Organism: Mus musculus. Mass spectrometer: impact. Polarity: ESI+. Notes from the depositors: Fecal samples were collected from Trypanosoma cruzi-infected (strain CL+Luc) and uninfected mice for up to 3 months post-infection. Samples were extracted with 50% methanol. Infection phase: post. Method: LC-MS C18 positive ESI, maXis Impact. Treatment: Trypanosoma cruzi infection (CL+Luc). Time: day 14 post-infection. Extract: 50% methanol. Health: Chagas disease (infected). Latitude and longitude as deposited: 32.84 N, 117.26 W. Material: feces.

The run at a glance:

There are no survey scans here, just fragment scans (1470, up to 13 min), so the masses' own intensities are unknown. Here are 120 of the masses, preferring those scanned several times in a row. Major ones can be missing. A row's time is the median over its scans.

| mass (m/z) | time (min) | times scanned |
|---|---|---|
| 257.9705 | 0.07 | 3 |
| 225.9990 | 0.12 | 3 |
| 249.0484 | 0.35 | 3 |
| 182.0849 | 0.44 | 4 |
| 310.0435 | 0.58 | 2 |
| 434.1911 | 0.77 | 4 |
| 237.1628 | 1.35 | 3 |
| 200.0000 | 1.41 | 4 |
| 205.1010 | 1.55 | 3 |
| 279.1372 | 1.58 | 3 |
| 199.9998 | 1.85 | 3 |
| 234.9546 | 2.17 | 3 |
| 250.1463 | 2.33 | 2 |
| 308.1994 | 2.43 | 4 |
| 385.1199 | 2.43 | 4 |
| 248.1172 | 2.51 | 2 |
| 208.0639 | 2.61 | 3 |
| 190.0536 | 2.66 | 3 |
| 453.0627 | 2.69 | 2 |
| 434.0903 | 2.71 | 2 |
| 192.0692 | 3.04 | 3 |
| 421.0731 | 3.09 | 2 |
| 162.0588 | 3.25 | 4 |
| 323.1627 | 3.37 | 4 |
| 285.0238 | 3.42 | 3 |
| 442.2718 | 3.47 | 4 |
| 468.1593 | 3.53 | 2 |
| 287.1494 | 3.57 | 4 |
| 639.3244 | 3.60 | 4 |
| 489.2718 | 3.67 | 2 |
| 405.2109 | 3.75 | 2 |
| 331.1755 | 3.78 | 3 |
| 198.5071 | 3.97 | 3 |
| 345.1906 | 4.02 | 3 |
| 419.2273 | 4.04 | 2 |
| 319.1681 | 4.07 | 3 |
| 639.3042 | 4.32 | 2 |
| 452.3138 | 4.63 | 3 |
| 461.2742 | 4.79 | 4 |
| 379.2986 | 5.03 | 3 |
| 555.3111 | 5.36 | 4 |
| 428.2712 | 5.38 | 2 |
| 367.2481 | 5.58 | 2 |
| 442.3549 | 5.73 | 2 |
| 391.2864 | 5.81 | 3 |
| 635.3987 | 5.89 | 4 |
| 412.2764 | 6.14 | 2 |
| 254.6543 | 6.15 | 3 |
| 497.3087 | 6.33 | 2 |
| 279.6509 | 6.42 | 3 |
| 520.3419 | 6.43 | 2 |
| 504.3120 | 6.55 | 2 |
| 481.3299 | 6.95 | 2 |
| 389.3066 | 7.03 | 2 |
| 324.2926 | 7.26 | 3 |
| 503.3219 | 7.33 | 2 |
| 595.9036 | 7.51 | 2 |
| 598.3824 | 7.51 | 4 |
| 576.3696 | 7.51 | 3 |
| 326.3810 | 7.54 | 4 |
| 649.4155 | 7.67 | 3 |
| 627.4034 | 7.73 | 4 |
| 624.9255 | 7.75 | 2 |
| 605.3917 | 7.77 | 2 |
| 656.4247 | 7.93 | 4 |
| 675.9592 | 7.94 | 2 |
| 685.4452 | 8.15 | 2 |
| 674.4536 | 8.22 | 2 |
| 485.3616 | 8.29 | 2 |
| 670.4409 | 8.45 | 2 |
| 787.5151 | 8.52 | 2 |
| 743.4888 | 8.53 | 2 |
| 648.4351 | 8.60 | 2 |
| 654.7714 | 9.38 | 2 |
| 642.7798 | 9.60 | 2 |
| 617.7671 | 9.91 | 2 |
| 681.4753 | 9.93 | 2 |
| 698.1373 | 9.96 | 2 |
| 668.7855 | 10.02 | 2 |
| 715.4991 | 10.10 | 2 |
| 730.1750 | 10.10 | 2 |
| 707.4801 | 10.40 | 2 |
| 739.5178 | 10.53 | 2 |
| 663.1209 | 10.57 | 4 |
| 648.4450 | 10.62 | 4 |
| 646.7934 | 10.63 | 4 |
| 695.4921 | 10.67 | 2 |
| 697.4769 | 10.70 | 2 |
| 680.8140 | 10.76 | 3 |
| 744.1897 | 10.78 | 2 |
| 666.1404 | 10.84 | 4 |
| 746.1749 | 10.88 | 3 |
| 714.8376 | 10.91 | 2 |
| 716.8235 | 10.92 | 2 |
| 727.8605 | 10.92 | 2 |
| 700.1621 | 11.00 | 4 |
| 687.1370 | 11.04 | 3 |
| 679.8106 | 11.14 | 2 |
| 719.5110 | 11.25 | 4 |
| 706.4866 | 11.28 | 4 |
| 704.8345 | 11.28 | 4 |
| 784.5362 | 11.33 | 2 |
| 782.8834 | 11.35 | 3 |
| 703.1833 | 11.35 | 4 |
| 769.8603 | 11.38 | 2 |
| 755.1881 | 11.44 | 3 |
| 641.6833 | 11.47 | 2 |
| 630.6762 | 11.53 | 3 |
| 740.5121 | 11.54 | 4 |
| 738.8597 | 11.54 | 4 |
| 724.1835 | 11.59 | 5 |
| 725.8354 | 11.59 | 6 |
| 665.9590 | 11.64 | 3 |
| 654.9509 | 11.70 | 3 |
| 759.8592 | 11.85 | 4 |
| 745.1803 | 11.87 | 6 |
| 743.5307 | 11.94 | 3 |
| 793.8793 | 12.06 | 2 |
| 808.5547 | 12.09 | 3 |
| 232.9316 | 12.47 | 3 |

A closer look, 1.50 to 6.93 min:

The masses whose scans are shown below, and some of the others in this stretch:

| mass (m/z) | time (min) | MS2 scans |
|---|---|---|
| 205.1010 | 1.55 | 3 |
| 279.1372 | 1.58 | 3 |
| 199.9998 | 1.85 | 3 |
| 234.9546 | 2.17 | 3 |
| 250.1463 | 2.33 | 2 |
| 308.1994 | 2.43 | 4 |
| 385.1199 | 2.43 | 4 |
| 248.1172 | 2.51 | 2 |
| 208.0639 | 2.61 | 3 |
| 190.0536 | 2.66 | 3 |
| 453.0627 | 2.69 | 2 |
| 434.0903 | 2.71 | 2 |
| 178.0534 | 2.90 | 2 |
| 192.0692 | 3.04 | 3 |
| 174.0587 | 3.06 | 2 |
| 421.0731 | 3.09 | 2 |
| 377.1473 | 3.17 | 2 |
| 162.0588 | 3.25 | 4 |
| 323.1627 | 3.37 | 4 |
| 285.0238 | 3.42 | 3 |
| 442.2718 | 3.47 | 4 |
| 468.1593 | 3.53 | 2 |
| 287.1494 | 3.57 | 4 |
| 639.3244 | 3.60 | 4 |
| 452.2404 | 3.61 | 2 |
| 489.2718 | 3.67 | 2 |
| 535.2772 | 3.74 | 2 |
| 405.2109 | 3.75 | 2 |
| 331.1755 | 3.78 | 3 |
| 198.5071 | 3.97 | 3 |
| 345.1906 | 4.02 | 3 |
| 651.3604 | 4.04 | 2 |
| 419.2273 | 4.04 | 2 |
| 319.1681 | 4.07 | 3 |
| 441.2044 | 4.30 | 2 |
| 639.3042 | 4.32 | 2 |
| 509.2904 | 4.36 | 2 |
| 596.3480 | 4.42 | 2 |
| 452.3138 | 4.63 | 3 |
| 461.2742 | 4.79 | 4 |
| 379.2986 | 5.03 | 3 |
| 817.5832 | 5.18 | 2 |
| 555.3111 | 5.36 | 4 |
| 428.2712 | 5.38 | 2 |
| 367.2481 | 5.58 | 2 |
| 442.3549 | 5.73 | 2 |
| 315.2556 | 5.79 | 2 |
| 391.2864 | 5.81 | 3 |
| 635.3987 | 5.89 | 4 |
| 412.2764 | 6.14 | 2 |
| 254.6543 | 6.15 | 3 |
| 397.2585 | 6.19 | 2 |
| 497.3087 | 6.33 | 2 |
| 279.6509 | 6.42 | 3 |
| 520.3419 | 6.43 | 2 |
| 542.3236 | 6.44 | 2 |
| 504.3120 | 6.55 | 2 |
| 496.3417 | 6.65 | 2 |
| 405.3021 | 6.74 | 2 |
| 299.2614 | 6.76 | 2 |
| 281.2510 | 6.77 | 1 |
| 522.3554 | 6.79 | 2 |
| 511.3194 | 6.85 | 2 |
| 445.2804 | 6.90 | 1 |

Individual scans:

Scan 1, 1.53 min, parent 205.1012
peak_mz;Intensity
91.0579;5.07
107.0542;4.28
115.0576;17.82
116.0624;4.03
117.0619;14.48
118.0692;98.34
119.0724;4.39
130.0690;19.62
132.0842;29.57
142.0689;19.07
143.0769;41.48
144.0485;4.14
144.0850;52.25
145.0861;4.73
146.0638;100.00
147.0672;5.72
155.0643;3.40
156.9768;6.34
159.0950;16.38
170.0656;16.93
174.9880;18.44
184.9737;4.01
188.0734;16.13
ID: Formula C8H16N2O2S ([M+H]+), rings plus double bonds: 2. No structure assigned.

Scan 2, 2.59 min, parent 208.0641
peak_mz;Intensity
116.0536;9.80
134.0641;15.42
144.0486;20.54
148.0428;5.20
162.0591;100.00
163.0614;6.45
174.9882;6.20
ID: Likely formula C7H13NO4S ([M+H]+, ion C7H14NO4S+). Class: Carboxylic acids and derivatives.

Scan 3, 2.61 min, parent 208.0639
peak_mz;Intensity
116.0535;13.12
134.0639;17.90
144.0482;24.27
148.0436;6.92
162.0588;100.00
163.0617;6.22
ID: Likely formula C7H13NO4S ([M+H]+, ion C7H14NO4S+). Class: Carboxylic acids and derivatives.

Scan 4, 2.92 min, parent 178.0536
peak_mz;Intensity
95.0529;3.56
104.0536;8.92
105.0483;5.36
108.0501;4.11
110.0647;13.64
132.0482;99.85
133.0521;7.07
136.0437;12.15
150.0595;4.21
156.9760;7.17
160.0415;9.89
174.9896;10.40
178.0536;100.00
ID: Likely formula C6H11NO3S ([M+H]+, ion C6H12NO3S+). Class: Carboxylic acids and derivatives.
Ranked candidates for C6H11NO3S [M+H]+: N-formyl-l-methionine, CSCCC(NC=O)C(=O)O 0.17; not listed 0.83

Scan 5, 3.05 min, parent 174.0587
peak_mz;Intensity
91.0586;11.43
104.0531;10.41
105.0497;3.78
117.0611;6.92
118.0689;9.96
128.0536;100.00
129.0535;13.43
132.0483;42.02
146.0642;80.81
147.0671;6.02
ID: Best ion formula, uncertain: C7H12NO2S+.

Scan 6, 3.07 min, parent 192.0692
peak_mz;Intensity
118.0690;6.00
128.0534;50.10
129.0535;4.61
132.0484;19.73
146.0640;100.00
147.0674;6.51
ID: [M+H]+ of C7H13NO3S; best candidate, uncertain: N-acetyl-dl-methionine, CSCCC(NC(C)=O)C(=O)O. Class: Carboxylic acids and derivatives.
Ranked candidates for C7H13NO3S [M+H]+: N-acetyl-dl-methionine, CSCCC(NC(C)=O)C(=O)O 0.52; CC(=O)CNC(CCS)C(=O)O 0.05; not listed 0.43

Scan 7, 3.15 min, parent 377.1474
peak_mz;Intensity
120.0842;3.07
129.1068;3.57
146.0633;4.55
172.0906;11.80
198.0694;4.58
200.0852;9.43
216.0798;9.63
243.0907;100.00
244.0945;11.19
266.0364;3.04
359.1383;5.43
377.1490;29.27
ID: [M+H]+ of C17H20N4O6. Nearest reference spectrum Riboflavin, Cc1cc2nc3c(=O)[nH]c(=O)nc-3n(CC(O)C(O)C(O)CO)c2cc1C; the fit is partial, so an isomer is as likely.

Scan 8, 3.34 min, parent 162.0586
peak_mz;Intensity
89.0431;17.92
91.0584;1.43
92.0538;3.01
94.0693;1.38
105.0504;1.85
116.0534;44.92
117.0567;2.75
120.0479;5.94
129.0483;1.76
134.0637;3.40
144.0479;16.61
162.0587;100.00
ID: Ion formula C6H12NO2S+; adduct and structure open.

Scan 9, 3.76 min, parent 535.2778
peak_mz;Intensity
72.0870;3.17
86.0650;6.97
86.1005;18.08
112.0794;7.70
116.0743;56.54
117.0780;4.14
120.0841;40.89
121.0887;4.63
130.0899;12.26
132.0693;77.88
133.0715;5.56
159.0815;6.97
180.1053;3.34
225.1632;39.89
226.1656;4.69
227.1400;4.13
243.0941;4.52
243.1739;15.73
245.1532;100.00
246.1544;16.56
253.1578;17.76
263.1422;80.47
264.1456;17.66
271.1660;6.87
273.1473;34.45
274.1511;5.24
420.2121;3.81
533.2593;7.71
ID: Likely formula C26H38N4O8 ([M+H]+, ion C26H39N4O8+). Class: Polypeptides.

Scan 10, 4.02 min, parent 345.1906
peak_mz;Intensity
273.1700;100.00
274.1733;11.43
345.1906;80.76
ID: Likely formula C15H30O7 ([M+Na]+, ion C15H30NaO7+).
Ranked candidates for C15H30O7 [M+Na]+: CC(O)COC(C)COC(C)COC(C)COCCC(=O)O 0.22; CC(O)COC(C)COC(C)COC(C)COC(C)C(=O)O (in silico) 0.12; CCCCOCCOCCOCCOCCOCCC(=O)O 0.07; not listed 0.59

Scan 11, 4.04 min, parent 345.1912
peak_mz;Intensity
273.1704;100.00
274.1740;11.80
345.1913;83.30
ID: Likely formula C15H30O7 ([M+Na]+, ion C15H30NaO7+).
Ranked candidates for C15H30O7 [M+Na]+: CC(O)COC(C)COC(C)COC(C)COCCC(=O)O 0.22; CC(O)COC(C)COC(C)COC(C)COC(C)C(=O)O (in silico) 0.12; CCCCOCCOCCOCCOCCOCCC(=O)O 0.07; not listed 0.59

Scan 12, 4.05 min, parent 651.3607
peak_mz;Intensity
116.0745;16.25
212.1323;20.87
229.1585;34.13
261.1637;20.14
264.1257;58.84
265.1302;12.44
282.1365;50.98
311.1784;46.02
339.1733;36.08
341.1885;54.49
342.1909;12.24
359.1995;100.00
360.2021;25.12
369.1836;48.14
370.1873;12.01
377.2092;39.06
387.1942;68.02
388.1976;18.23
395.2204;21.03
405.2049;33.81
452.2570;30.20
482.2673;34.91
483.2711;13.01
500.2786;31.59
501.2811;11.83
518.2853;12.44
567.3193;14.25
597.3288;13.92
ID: Likely formula C32H50N4O10 ([M+H]+, ion C32H51N4O10+). Class: Carboxylic acids and derivatives.
Ranked candidates for C32H50N4O10 [M+H]+: CC(C)CC(NC(=O)C(Cc1ccccc1)NCC(=O)C(O)C(O)C(O)CO)C(=O)NC(CC(C)C)C(=O)N1CCCC1C(=O)O (in silico) 0.18; not listed 0.82

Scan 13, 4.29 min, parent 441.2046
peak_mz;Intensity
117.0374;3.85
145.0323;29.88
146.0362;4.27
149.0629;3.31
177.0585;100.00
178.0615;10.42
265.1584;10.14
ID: Diferuloyl putrescine, C24H28N2O6, [M+H]+, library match (level 2). SMILES COc1cc(C=CC(=O)NCCCCNC(=O)C=Cc2ccc(O)c(OC)c2)ccc1O

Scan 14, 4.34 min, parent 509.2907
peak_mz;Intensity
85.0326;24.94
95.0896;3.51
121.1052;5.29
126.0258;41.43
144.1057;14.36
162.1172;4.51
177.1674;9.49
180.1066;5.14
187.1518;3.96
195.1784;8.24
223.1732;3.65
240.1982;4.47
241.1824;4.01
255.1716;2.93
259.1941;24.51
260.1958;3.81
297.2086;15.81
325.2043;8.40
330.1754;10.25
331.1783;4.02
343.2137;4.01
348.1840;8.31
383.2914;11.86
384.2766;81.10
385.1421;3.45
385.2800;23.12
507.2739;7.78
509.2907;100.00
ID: Likely formula C23H44N2O8S ([M+H]+, ion C23H45N2O8S+). Class: Fatty Acyls.
Ranked candidates for C23H44N2O8S [M+H]+: C[N+](C)(C)CC(CC(=O)[O-])OC(=O)CCCCCCCCCCCCC(=O)NCCS(=O)(=O)O (in silico) 0.22; not listed 0.78

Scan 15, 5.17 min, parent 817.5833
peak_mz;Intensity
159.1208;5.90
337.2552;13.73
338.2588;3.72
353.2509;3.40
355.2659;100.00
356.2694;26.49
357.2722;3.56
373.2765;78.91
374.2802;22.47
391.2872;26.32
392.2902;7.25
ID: Best ion formula, uncertain: C48H81O10+.

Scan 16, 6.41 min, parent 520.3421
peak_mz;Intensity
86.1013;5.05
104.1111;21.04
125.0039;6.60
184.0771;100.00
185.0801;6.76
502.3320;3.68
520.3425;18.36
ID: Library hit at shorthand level: LPC 18:2 | C26H50NO7P | [M+H]+. (lysophosphatidylcholine)

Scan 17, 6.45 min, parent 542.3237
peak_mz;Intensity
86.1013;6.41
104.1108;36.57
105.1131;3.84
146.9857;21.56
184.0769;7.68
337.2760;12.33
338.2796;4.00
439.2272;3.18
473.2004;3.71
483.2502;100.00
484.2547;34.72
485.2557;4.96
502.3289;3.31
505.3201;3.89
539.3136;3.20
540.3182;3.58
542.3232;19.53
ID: Comes out with scan 16, and the two masses fit one molecule, C26H50NO7P, as [M+H]+ there and [M+Na]+ here. So this ion is probably C26H50NNaO7P+.

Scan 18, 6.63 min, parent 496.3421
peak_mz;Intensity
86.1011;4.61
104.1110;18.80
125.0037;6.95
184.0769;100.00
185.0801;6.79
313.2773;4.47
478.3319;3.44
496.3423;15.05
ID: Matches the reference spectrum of LPC 16:0: C24H51NO7P, ion [M]+. Compound class: lysophosphatidylcholine.

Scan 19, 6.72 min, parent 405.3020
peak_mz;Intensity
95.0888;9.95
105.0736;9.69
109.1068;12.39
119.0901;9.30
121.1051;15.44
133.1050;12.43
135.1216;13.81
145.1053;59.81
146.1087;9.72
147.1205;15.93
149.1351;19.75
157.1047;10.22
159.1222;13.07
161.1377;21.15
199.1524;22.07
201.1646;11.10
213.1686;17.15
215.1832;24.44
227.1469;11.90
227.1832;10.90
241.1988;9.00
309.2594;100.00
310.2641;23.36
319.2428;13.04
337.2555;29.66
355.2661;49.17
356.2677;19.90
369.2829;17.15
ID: Ion formula C25H41O4+; adduct and structure open. This scan alone may not settle the call. Some main peaks are unassigned, so the spectrum may be mixed.

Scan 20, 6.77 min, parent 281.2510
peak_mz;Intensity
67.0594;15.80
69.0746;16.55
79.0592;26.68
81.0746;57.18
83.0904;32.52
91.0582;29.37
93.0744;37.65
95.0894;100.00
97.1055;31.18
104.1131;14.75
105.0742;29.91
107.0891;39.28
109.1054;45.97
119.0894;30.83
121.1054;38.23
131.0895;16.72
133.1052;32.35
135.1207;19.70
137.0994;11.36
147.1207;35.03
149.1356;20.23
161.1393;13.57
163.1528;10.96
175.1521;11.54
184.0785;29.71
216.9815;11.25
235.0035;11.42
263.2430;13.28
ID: Best ion formula, uncertain: C18H33O2+. This scan alone may not settle the call. Some main peaks are unassigned, so the spectrum may be mixed.

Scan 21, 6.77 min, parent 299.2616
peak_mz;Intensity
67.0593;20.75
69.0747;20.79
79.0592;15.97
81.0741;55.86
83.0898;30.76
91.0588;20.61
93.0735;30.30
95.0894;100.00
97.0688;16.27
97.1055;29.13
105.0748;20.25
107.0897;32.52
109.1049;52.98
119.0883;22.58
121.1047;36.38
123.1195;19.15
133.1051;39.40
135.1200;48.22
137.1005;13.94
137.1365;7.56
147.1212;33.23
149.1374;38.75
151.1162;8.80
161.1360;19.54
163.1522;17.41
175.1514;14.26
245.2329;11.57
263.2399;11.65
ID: Ion formula C18H35O3+; adduct and structure open. This scan alone may not settle the call. Some main peaks are unassigned, so the spectrum may be mixed.

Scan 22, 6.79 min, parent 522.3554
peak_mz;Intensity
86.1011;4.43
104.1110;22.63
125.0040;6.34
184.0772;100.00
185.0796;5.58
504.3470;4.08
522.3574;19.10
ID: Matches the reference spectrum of LPC 18:1: C26H52NO7P, ion [M+H]+.

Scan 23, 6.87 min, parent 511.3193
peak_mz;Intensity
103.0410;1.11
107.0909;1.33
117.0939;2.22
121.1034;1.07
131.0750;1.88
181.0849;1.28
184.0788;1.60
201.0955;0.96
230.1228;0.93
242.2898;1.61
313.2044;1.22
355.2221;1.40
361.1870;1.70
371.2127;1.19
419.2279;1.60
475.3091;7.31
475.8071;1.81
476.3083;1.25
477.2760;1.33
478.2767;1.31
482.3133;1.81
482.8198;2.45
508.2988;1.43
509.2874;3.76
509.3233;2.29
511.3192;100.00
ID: Best ion formula, uncertain: C26H49NaO6P+. Another ion of the same compound would help confirm this.

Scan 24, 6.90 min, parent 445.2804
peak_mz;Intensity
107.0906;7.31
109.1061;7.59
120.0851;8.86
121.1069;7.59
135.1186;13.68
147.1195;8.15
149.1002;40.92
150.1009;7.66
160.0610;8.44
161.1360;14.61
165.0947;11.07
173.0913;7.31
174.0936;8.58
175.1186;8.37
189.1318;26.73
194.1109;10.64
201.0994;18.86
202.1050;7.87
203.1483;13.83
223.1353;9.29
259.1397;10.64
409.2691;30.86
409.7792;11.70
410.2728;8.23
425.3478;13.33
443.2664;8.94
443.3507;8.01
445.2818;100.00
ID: Unknown.

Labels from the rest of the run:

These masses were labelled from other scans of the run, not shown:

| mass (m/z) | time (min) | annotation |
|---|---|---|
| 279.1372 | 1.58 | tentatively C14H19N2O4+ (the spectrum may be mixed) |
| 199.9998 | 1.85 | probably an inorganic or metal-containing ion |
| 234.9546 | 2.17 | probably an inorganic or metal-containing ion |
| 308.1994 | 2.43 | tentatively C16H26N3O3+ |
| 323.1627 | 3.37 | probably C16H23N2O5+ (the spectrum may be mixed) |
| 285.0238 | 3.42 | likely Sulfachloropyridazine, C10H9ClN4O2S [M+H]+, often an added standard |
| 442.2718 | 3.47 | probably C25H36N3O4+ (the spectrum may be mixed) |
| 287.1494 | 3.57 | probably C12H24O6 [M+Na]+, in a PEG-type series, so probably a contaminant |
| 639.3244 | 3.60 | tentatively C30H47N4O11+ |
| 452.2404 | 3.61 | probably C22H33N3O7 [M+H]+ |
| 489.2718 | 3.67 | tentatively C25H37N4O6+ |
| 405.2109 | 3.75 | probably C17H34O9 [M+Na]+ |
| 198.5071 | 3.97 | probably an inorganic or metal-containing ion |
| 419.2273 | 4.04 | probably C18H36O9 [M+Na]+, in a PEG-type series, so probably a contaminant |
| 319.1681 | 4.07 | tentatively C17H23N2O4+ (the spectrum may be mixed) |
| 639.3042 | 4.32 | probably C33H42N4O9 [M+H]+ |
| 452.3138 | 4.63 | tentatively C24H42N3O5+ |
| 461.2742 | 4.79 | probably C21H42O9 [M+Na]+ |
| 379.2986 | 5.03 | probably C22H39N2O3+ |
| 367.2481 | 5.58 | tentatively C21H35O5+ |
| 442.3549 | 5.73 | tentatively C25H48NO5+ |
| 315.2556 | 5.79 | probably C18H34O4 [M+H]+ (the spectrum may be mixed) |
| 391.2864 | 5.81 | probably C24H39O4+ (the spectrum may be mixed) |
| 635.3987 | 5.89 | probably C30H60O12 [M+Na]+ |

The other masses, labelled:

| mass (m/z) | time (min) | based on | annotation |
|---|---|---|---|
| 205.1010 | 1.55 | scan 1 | probably C8H16N2O2S [M+H]+ |
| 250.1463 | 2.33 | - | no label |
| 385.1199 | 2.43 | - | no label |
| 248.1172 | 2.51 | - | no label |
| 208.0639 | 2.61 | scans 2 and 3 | probably C7H13NO4S [M+H]+ |
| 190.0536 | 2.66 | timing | probably [M+H-H2O]+ of the molecule that gives 208.0639 (C7H13NO4S) |
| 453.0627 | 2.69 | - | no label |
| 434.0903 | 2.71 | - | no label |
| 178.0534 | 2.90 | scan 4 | probably C6H11NO3S [M+H]+ |
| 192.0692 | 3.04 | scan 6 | tentatively N-acetyl-dl-methionine, C7H13NO3S [M+H]+ |
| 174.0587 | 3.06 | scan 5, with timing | probably [M+H-H2O]+ of the molecule that gives 192.0692 (tentatively N-acetyl-dl-methionine) |
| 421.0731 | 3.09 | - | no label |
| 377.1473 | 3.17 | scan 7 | tentatively Riboflavin or an isomer, C17H20N4O6 [M+H]+ |
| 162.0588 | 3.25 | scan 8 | C6H12NO2S+ |
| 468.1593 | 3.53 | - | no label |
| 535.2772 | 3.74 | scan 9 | probably C26H38N4O8 [M+H]+ |
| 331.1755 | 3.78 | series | likely an ethoxylated polymer, one of a series with steps of C2H4O |
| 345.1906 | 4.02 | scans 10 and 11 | probably C15H30O7 [M+Na]+ |
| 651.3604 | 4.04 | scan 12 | probably C32H50N4O10 [M+H]+ |
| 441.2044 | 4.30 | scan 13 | putatively Diferuloyl putrescine, C24H28N2O6 [M+H]+ |
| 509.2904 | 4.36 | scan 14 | probably C23H44N2O8S [M+H]+ |
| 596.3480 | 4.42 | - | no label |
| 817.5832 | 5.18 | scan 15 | tentatively C48H81O10+ |
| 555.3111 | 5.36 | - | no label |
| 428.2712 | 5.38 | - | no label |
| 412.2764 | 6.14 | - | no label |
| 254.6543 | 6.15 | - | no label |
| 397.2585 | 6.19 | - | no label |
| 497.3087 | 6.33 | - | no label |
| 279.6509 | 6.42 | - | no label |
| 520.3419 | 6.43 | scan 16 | putatively LPC 18:2, C26H50NO7P [M+H]+ |
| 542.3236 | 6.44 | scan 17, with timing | probably [M+Na]+ of the molecule that gives 520.3419 (putatively LPC 18:2) |
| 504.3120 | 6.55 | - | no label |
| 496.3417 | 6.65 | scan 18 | putatively LPC 16:0, C24H51NO7P [M]+ |
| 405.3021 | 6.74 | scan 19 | probably C25H41O4+ (the spectrum may be mixed) |
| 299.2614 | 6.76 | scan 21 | probably C18H35O3+ (the spectrum may be mixed) |
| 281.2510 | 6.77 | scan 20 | tentatively C18H33O2+ (the spectrum may be mixed) |
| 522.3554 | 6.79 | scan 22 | putatively LPC 18:1, C26H52NO7P [M+H]+ |
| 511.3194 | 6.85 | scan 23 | tentatively C26H49NaO6P+ |
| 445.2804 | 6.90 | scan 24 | no label |

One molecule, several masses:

- At 2.61 min, 2 masses probably come from one molecule, C7H13NO4S: 208.0639 [M+H]+ and 190.0536 [M+H-H2O]+.
- At 3.04 min, 2 masses probably come from one molecule, tentatively N-acetyl-dl-methionine (C7H13NO3S): 192.0692 [M+H]+ and 174.0587 [M+H-H2O]+.
- At 6.43 min, 2 masses probably come from one molecule, putatively LPC 18:2 (C26H50NO7P): 520.3419 [M+H]+ and 542.3236 [M+Na]+.